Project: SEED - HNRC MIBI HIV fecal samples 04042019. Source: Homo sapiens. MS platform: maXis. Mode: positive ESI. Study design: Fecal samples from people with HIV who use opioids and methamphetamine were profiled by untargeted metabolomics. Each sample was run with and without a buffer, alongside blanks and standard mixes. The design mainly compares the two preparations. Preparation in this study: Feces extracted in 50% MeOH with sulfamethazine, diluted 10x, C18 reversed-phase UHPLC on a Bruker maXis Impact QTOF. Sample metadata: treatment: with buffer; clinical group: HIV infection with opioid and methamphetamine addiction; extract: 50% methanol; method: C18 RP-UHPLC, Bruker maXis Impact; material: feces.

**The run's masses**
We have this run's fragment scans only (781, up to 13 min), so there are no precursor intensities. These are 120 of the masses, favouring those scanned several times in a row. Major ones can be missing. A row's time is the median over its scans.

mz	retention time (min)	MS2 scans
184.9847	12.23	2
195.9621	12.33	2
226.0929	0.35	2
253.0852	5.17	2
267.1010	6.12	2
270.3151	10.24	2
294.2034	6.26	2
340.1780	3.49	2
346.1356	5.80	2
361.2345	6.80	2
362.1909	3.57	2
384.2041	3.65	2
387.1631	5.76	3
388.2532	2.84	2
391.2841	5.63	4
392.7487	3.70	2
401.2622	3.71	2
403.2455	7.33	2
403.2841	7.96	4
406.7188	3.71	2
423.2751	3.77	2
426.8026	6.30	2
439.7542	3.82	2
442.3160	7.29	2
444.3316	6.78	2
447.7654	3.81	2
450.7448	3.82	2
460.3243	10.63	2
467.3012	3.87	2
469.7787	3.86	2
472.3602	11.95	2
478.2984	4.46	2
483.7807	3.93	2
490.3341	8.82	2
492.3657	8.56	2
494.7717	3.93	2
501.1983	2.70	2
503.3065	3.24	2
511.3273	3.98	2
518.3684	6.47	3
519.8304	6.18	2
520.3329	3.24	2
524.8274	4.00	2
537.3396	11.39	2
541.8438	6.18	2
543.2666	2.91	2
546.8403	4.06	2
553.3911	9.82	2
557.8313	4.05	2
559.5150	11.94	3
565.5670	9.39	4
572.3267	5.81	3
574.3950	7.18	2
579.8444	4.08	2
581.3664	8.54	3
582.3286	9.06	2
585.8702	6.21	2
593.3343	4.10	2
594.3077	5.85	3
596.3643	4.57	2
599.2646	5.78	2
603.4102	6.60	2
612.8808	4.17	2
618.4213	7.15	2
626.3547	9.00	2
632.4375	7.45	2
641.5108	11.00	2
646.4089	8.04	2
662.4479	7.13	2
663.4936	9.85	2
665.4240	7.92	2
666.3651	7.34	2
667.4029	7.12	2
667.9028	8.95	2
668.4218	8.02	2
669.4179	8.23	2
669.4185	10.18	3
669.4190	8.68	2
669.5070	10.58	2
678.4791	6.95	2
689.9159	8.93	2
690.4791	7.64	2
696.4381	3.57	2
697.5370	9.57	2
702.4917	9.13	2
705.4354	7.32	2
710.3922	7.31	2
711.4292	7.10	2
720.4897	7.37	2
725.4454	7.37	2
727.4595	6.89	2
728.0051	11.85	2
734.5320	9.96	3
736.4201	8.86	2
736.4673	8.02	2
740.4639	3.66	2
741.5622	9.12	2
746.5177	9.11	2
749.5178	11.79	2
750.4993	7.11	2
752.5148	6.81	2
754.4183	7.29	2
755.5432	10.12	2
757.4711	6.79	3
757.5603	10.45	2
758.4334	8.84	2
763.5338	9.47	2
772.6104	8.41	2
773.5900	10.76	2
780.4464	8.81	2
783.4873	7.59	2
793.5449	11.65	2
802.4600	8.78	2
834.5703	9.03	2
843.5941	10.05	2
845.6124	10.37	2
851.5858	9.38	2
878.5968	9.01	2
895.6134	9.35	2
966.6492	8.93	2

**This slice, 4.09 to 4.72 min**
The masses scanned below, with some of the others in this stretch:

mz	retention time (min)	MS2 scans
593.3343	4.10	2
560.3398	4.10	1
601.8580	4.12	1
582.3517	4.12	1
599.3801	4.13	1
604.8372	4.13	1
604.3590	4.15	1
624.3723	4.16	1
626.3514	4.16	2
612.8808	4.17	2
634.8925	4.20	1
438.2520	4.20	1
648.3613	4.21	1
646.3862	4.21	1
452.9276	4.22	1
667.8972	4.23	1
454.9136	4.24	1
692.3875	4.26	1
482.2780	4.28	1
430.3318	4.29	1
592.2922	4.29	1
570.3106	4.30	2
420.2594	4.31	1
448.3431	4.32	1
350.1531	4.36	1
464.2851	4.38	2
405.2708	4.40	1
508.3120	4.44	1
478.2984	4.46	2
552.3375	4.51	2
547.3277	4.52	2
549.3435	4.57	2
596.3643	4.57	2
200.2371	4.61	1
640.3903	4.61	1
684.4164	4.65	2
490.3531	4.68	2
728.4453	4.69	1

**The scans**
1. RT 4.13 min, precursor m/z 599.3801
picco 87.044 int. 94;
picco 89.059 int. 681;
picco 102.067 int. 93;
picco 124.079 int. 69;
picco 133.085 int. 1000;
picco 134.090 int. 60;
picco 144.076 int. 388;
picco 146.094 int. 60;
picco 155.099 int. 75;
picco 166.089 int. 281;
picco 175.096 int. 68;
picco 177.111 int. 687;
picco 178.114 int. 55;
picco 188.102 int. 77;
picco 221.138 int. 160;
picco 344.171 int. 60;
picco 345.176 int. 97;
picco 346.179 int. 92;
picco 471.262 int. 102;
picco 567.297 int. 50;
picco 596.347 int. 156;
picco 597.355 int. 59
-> By mass alone: 144.076 C5H10N3O2+, 89.059 C4H9O2+, 87.044 C4H7O2+. Often a marker: 89.059 (polyethylene glycol unit); isomers are possible. No formula scored well. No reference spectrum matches.

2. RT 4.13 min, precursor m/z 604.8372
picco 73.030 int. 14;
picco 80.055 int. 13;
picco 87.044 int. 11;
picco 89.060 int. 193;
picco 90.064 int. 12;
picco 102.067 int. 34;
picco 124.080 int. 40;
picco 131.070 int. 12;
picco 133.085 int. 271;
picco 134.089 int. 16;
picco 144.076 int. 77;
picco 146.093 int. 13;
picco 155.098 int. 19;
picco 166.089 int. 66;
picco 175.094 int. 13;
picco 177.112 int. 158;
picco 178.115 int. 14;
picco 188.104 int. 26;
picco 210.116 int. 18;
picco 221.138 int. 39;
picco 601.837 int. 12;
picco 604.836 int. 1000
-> By mass alone: 144.076 C5H10N3O2+, 89.060 C4H9O2+. Often a marker: 89.060 (polyethylene glycol unit); isomers are possible. No formula scored well. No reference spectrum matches.

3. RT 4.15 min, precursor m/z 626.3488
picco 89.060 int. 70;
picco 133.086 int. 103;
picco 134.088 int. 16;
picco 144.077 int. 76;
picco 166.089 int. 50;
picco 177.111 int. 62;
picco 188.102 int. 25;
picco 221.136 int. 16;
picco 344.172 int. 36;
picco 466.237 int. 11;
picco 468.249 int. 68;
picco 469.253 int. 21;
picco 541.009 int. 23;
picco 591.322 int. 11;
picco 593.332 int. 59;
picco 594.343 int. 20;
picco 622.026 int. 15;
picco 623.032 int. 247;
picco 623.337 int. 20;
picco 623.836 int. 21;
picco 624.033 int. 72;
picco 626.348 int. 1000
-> By mass alone: 133.086 C6H13O3+, 89.060 C4H9O2+. Often a marker: 133.086 (polyethylene glycol unit), 89.060 (polyethylene glycol unit); isomers are possible. No formula scored well. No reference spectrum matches.

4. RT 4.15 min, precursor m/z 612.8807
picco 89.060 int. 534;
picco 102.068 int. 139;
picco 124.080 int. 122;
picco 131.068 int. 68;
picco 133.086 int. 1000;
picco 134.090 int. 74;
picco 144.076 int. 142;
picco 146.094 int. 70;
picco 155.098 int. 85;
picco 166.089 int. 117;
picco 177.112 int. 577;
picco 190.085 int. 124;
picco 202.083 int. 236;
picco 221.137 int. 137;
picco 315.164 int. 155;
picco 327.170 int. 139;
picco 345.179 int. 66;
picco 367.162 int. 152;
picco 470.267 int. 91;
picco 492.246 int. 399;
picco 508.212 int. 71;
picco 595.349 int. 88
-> By mass alone: 144.076 C5H10N3O2+, 133.086 C6H13O3+, 89.060 C4H9O2+. Often a marker: 133.086 (polyethylene glycol unit), 89.060 (polyethylene glycol unit); isomers are possible. No formula scored well. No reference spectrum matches.

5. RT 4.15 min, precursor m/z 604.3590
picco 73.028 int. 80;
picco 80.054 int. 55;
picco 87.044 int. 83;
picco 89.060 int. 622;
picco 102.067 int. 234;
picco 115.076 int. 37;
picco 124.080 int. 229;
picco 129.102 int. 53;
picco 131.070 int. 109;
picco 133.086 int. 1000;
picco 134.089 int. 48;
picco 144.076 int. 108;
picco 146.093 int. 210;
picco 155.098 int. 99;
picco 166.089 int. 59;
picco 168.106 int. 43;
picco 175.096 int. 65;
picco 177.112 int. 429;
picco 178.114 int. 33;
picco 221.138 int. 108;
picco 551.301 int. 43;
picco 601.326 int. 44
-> By mass alone: 144.076 C5H10N3O2+, 133.086 C6H13O3+, 131.070 C6H11O3+, 129.102 C6H13N2O+, 89.060 C4H9O2+, 87.044 C4H7O2+, 73.028 C3H5O2+. Often a marker: 133.086 (polyethylene glycol unit), 89.060 (polyethylene glycol unit); isomers are possible. No formula scored well. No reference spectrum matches.

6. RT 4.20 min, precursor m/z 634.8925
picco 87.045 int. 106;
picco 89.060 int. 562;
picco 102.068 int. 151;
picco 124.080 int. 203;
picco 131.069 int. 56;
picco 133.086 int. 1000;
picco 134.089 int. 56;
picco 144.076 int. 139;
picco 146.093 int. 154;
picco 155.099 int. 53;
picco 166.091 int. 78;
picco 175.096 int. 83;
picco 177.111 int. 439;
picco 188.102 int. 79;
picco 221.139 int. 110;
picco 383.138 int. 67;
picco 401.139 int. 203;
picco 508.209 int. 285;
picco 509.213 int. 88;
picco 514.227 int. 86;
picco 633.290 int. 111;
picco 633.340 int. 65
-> By mass alone: 144.076 C5H10N3O2+, 133.086 C6H13O3+, 89.060 C4H9O2+. Often a marker: 133.086 (polyethylene glycol unit), 89.060 (polyethylene glycol unit); isomers are possible. No formula scored well. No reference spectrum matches.

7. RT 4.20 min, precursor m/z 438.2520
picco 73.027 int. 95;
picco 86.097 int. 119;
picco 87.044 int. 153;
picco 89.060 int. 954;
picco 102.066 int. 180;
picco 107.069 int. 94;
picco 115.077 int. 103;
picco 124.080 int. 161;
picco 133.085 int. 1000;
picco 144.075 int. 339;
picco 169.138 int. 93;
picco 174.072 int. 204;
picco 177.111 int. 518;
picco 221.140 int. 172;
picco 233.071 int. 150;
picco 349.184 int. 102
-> By mass alone: 133.085 C6H13O3+, 89.060 C4H9O2+, 87.044 C4H7O2+, 86.097 C5H12N+. Often a marker: 133.085 (polyethylene glycol unit), 89.060 (polyethylene glycol unit); isomers are possible. No formula scored well. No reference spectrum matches.

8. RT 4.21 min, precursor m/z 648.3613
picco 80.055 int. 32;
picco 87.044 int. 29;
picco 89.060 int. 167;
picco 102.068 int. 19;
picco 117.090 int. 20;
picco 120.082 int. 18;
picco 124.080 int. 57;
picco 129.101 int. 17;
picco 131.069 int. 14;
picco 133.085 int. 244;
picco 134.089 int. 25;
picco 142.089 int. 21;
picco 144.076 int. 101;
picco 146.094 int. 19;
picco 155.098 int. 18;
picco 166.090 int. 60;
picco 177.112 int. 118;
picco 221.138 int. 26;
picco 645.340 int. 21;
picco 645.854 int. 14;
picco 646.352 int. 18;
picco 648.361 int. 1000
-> By mass alone: 144.076 C5H10N3O2+, 89.060 C4H9O2+, 87.044 C4H7O2+. Often a marker: 89.060 (polyethylene glycol unit); isomers are possible. No formula scored well. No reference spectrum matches.

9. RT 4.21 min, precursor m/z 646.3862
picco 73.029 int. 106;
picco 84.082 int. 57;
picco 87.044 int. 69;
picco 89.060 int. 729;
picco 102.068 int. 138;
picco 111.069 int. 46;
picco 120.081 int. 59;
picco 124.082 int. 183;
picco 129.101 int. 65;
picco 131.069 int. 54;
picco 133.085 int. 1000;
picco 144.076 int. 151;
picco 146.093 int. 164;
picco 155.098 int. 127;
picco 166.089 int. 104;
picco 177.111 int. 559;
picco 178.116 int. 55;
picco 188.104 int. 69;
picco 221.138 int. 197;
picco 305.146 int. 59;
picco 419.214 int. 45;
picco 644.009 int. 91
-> By mass alone: 144.076 C5H10N3O2+, 89.060 C4H9O2+, 87.044 C4H7O2+. Often a marker: 89.060 (polyethylene glycol unit); isomers are possible. No formula scored well. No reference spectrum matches.

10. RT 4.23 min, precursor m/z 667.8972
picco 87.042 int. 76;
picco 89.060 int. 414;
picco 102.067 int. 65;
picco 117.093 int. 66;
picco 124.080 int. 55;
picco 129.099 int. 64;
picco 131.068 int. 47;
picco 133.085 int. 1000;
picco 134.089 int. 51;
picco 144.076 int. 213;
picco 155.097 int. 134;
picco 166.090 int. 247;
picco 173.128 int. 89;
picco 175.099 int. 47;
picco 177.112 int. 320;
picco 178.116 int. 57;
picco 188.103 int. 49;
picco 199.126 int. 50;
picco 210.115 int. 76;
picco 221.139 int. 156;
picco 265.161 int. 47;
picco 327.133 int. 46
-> By mass alone: 173.128 C8H17N2O2+, 144.076 C5H10N3O2+, 89.060 C4H9O2+. Often a marker: 89.060 (polyethylene glycol unit); isomers are possible. No formula scored well. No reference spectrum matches.

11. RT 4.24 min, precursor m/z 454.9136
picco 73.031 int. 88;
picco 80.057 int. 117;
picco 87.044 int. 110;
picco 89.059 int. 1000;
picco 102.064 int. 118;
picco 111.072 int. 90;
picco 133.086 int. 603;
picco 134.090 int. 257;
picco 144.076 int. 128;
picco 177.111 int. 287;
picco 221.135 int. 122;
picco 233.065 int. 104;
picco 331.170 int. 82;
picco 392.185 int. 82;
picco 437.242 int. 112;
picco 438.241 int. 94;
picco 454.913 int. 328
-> By mass alone: 144.076 C5H10N3O2+, 133.086 C6H13O3+, 89.059 C4H9O2+, 87.044 C4H7O2+. Often a marker: 133.086 (polyethylene glycol unit), 89.059 (polyethylene glycol unit); isomers are possible. No formula scored well. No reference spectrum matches.

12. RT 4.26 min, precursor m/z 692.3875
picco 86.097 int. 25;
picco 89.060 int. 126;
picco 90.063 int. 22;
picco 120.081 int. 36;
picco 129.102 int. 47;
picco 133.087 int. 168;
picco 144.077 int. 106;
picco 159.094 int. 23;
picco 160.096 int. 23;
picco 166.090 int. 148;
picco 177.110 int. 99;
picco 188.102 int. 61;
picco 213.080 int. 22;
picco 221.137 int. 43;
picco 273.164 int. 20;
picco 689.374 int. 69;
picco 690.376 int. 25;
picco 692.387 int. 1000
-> By mass alone: 129.102 C6H13N2O+, 89.060 C4H9O2+, 86.097 C5H12N+. Often a marker: 89.060 (polyethylene glycol unit); isomers are possible. No formula scored well. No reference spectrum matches.

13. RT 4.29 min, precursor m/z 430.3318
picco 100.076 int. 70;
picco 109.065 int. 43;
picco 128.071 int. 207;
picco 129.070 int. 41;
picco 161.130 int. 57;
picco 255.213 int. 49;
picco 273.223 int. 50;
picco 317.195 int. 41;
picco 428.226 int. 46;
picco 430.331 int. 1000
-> Ion formula C27H44NO3+; adduct and structure open. This scan alone may not settle the call.

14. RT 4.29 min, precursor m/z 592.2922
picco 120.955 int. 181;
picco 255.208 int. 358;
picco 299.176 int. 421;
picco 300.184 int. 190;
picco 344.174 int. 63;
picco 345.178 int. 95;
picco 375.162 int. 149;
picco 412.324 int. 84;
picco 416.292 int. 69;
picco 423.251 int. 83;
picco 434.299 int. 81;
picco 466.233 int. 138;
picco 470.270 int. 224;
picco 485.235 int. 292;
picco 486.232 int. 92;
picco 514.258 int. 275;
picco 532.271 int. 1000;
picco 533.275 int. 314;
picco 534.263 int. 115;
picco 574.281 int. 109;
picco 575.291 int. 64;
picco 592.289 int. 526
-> Ion C29H47NNaO8S+, likely [M+Na]+ of C29H47NO8S; structure open. This scan alone may not settle the call. Estimated probability 0.78.
Fragment ions:
  344.174: C13H30NO7S+
  375.162: C21H27O4S+
  466.233: C23H39NaO6S+•
  485.235: C28H37O5S+
  514.258: C27H41NNaO5S+ loss of C2H6O3
  532.271: C29H42NO6S+
  534.263: C29H42O7S+•
  574.281: C29H45NNaO7S+ loss of H2O
  592.289: C29H47NNaO8S+ (precursor)

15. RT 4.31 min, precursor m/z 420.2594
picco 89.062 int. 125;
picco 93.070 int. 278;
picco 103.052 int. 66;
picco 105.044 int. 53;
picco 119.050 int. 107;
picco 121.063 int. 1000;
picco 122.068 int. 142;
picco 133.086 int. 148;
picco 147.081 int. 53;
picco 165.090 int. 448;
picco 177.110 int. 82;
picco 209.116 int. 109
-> By mass alone: 133.086 C6H13O3+, 105.044 C6H5N2+. No formula scored well. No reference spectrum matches.

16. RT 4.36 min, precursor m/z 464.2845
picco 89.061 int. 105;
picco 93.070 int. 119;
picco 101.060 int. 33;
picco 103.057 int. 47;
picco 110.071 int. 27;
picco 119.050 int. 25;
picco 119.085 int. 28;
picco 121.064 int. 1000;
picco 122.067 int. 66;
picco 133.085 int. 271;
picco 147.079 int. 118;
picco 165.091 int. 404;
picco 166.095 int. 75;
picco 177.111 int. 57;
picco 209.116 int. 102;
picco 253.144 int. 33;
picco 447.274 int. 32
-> [M+NH4]+ of C22H38O9; best candidate, uncertain: OCCOCCOCCOCCOCCOCCOCCOCCOc1ccccc1. Estimated probability 0.66. Likely class: Phenol ethers.
Fragment ions:
  93.070: C7H9+
  121.064: C8H9O+
  133.085: C6H13O3+
  147.079: C10H11O+
  165.091: C10H13O2+
  177.111: C8H17O4+
  209.116: C12H17O3+
Possible structures for C22H38O9 [M+NH4]+ (probability):
  OCCOCCOCCOCCOCCOCCOCCOCCOc1ccccc1, p=0.66
  other, p=0.34

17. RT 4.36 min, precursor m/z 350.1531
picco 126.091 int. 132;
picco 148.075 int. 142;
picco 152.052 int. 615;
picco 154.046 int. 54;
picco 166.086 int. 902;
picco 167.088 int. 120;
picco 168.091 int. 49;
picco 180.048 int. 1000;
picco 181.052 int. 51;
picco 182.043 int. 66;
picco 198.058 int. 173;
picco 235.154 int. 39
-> Formula candidates: C17H24N3O3S+ 0.88. If right, neutral C17H23N3O3S, [M+H]+. Under C17H24N3O3S+: assigned ions: 198.058 C9H12NO2S+, 180.048 C9H10NOS+, 166.086 C9H12NO2+, 152.052 C8H10NS+, 148.075 C9H10NO+, 126.091 C7H12NO+. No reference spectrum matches.

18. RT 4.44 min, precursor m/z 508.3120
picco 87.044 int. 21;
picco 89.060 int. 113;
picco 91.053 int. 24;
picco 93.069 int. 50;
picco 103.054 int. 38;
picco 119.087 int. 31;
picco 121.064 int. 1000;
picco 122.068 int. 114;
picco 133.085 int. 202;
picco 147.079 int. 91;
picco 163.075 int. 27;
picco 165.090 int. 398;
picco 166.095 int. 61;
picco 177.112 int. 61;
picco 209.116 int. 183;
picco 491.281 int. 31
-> Likely OCCOCCOCCOCCOCCOCCOCCOCCOCCOc1ccccc1 (C24H42O10, [M+NH4]+). Estimated probability 0.75. Likely class: Phenol ethers.
Fragment ions:
  89.060: C4H9O2+ from *CCOCCO
  93.069: C7H9+
  121.064: C8H9O+ from *CCOc1ccccc1
  133.085: C6H13O3+ from *CCOCCOCCO
  165.090: C10H13O2+ from *CCOCCOc1ccccc1
  177.112: C8H17O4+ from *CCOCCOCCOCCO
  209.116: C12H17O3+ from *CCOCCOCCOc1ccccc1
Possible structures for C24H42O10 [M+NH4]+ (probability):
  OCCOCCOCCOCCOCCOCCOCCOCCOCCOc1ccccc1, p=0.75
  other, p=0.25

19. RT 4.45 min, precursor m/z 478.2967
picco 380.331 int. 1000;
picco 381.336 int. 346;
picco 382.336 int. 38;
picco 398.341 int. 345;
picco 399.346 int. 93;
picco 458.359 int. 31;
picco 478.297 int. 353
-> Ion formula probably C27H44NO4S+. Estimated probability 0.63.
Fragment ions:
  380.331: C27H42N+ loss of H2O4S
  398.341: C27H44NO+ loss of SO3
  478.297: C27H44NO4S+ (precursor)

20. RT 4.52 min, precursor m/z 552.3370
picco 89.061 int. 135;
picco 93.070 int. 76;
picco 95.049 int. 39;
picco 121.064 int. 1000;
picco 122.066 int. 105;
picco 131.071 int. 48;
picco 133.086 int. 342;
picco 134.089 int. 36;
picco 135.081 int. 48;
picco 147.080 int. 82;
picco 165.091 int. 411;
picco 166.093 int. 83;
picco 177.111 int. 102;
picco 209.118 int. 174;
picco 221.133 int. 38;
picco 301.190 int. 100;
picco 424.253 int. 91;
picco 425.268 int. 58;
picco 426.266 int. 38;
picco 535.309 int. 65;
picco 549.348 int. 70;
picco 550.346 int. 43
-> [M+NH4]+ of C26H46O11; best candidate, uncertain: OCCOCCOCCOCCOCCOCCOCCOCCOCCOCCOc1ccccc1. This scan alone may not settle the call. Estimated probability 0.67.
Fragment ions:
  93.070: C7H9+
  121.064: C8H9O+
  131.071: C6H11O3+
  133.086: C6H13O3+
  135.081: C9H11O+
  147.080: C10H11O+
  165.091: C10H13O2+
  177.111: C8H17O4+
  424.253: C19H38NO9+ loss of C7H12O2
  535.309: C26H47O11+ loss of NH3
Possible structures for C26H46O11 [M+NH4]+ (probability):
  OCCOCCOCCOCCOCCOCCOCCOCCOCCOCCOc1ccccc1, p=0.67
  other, p=0.33

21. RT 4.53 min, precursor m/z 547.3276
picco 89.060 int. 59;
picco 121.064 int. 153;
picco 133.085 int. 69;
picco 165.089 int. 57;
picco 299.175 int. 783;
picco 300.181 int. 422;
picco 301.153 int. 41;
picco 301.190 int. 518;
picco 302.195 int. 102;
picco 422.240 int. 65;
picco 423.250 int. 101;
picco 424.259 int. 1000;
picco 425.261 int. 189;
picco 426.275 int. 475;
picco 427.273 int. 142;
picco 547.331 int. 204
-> Ion C32H43N4O4+, likely [M+H]+ of C32H42N4O4; structure open. Estimated probability 0.73. Likely class: Tetrapyrroles and derivatives.
Fragment ions:
  121.064: C8H9O+
  299.175: C18H23N2O2+
  301.153: C17H21N2O3+
  301.190: C18H25N2O2+
  424.259: C25H34N3O3+ loss of C7H9NO
  427.273: C29H35N2O+ loss of C3H8N2O3
  547.331: C32H43N4O4+ (precursor)

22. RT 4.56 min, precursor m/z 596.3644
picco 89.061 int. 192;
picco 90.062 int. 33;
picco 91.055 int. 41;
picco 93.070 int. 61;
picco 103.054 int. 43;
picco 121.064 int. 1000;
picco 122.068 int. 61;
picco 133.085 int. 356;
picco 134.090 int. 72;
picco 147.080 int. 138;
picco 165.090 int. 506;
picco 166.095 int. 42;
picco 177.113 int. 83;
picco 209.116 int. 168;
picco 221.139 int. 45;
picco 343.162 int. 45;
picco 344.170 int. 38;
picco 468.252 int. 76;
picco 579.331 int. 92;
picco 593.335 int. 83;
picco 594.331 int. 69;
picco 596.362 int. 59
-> Likely OCCOCCOCCOCCOCCOCCOCCOCCOCCOCCOCCOc1ccccc1 (C28H50O12, [M+NH4]+). Estimated probability 0.71. Likely class: Phenol ethers.
Fragment ions:
  93.070: C7H9+
  103.054: C8H7+
  121.064: C8H9O+ from *CCOc1ccccc1
  133.085: C6H13O3+ from *CCOCCOCCO
  147.080: C10H11O+
  165.090: C10H13O2+ from *CCOCCOc1ccccc1
  209.116: C12H17O3+ from *CCOCCOCCOc1ccccc1
  596.362: C28H54NO12+ (precursor)
Possible structures for C28H50O12 [M+NH4]+ (probability):
  OCCOCCOCCOCCOCCOCCOCCOCCOCCOCCOCCOc1ccccc1, p=0.71
  other, p=0.29

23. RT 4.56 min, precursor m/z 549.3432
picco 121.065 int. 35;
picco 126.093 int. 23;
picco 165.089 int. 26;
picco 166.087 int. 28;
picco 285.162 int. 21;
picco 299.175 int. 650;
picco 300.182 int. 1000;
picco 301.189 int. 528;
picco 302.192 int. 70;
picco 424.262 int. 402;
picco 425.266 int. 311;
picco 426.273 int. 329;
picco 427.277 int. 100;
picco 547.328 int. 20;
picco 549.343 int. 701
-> Ion C32H45N4O4+, likely [M+H]+ of C32H44N4O4; structure open. Estimated probability 0.95. Likely class: Tetrapyrroles and derivatives.
Fragment ions:
  299.175: C18H23N2O2+
  300.182: C18H24N2O2+•
  301.189: C18H25N2O2+
  424.262: C30H34NO+
  426.273: C25H36N3O3+ loss of C7H9NO
  549.343: C32H45N4O4+ (precursor)

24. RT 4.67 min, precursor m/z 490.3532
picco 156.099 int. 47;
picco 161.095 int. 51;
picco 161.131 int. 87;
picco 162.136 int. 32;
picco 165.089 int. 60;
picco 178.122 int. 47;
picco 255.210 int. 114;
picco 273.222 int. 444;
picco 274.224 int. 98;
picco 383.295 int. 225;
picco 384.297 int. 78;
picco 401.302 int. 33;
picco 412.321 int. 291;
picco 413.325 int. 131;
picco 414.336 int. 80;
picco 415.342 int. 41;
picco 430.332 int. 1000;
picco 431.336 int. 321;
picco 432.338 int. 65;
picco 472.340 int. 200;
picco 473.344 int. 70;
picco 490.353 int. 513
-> Ion C29H48NO5+, likely [M+H]+ of C29H47NO5; structure open. Estimated probability 0.94. Likely class: Steroids and steroid derivatives.
Fragment ions:
  161.095: C11H13O+
  161.131: C12H17+
  178.122: C11H16NO+
  255.210: C19H27+
  273.222: C19H29O+
  412.321: C27H42NO2+ loss of C2H6O3
  414.336: C27H44NO2+ loss of C2H4O3
  430.332: C27H44NO3+ loss of C2H4O2
  472.340: C29H46NO4+ loss of H2O
  490.353: C29H48NO5+ (precursor)
Possible structures for C29H47NO5 [M+H]+ (probability):
  CC(=O)OC1CC(CO)CNC12OC1CC3C4CCC5CC(O)CCC5(C)C4CCC3(C)C1C2C (in silico), p=0.15
  CC(=O)OC1CCC2(C)C(CCC3C2CCC2(C)C3CC3OC4(NCC(CO)CC4O)C(C)C32)C1 (in silico), p=0.03
  other, p=0.82

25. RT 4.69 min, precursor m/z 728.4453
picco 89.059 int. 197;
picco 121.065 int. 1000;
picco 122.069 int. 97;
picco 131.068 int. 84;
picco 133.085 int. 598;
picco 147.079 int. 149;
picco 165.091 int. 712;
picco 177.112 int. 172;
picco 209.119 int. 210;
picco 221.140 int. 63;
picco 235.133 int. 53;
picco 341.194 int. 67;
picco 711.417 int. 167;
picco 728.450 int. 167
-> Ion formula C34H66NO15+; adduct and structure open. Estimated probability 0.96. Likely class: Phenol ethers.
Fragment ions:
  89.059: C4H9O2+
  121.065: C8H9O+
  133.085: C6H13O3+
  147.079: C10H11O+
  165.091: C10H13O2+
  177.112: C8H17O4+
  209.119: C15H15N+•
  235.133: C14H19O3+
  341.194: C18H29O6+
  711.417: C34H63O15+ loss of NH3

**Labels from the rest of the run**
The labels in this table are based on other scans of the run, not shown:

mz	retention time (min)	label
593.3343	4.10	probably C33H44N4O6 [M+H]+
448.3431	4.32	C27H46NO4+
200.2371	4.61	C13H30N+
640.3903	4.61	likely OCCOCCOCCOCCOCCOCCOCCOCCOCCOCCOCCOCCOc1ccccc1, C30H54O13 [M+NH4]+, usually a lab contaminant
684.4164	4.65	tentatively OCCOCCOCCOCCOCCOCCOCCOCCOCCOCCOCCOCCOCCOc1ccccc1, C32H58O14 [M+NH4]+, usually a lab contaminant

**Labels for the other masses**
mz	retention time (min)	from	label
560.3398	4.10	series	probably an ethoxylated polymer, in a series 44.026 Da apart in neutral mass
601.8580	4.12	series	probably an ethoxylated polymer, in a series 44.026 Da apart in neutral mass
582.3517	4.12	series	probably an ethoxylated polymer, in a series 44.026 Da apart in neutral mass
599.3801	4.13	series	probably an ethoxylated polymer, in a series 44.026 Da apart in neutral mass
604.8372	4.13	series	probably an ethoxylated polymer, in a series 44.026 Da apart in neutral mass
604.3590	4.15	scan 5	unknown
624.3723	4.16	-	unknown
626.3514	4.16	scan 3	unknown
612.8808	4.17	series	probably an ethoxylated polymer, in a series 44.026 Da apart in neutral mass
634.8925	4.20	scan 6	unknown
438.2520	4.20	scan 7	unknown
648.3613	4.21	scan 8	unknown
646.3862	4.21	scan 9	unknown
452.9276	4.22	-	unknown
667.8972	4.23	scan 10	unknown
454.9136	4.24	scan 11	unknown
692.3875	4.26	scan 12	unknown
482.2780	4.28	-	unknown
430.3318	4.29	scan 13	probably C27H44NO3+
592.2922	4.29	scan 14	probably C29H47NO8S [M+Na]+
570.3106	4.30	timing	probably [M+H]+ of the molecule that gives 592.2922 (C29H47NO8S)
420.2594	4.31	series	probably an ethoxylated polymer, in a series 44.026 Da apart in neutral mass
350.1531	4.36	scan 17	unknown
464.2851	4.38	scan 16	tentatively OCCOCCOCCOCCOCCOCCOCCOCCOc1ccccc1, C22H38O9 [M+NH4]+, usually a lab contaminant
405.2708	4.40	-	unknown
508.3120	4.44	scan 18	likely OCCOCCOCCOCCOCCOCCOCCOCCOCCOc1ccccc1, C24H42O10 [M+NH4]+, usually a lab contaminant
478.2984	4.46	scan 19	tentatively C27H44NO4S+
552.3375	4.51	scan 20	tentatively OCCOCCOCCOCCOCCOCCOCCOCCOCCOCCOc1ccccc1, C26H46O11 [M+NH4]+, usually a lab contaminant
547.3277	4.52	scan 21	probably C32H42N4O4 [M+H]+
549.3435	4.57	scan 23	probably C32H44N4O4 [M+H]+
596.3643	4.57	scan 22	likely OCCOCCOCCOCCOCCOCCOCCOCCOCCOCCOCCOc1ccccc1, C28H50O12 [M+NH4]+, usually a lab contaminant
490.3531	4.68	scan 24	probably C29H47NO5 [M+H]+
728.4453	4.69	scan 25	C34H66NO15+, in a PEG-type series, so probably a contaminant

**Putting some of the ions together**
- At 4.29 min, 2 masses probably come from one molecule, C29H47NO8S: 592.2922 [M+Na]+ and 570.3106 [M+H]+.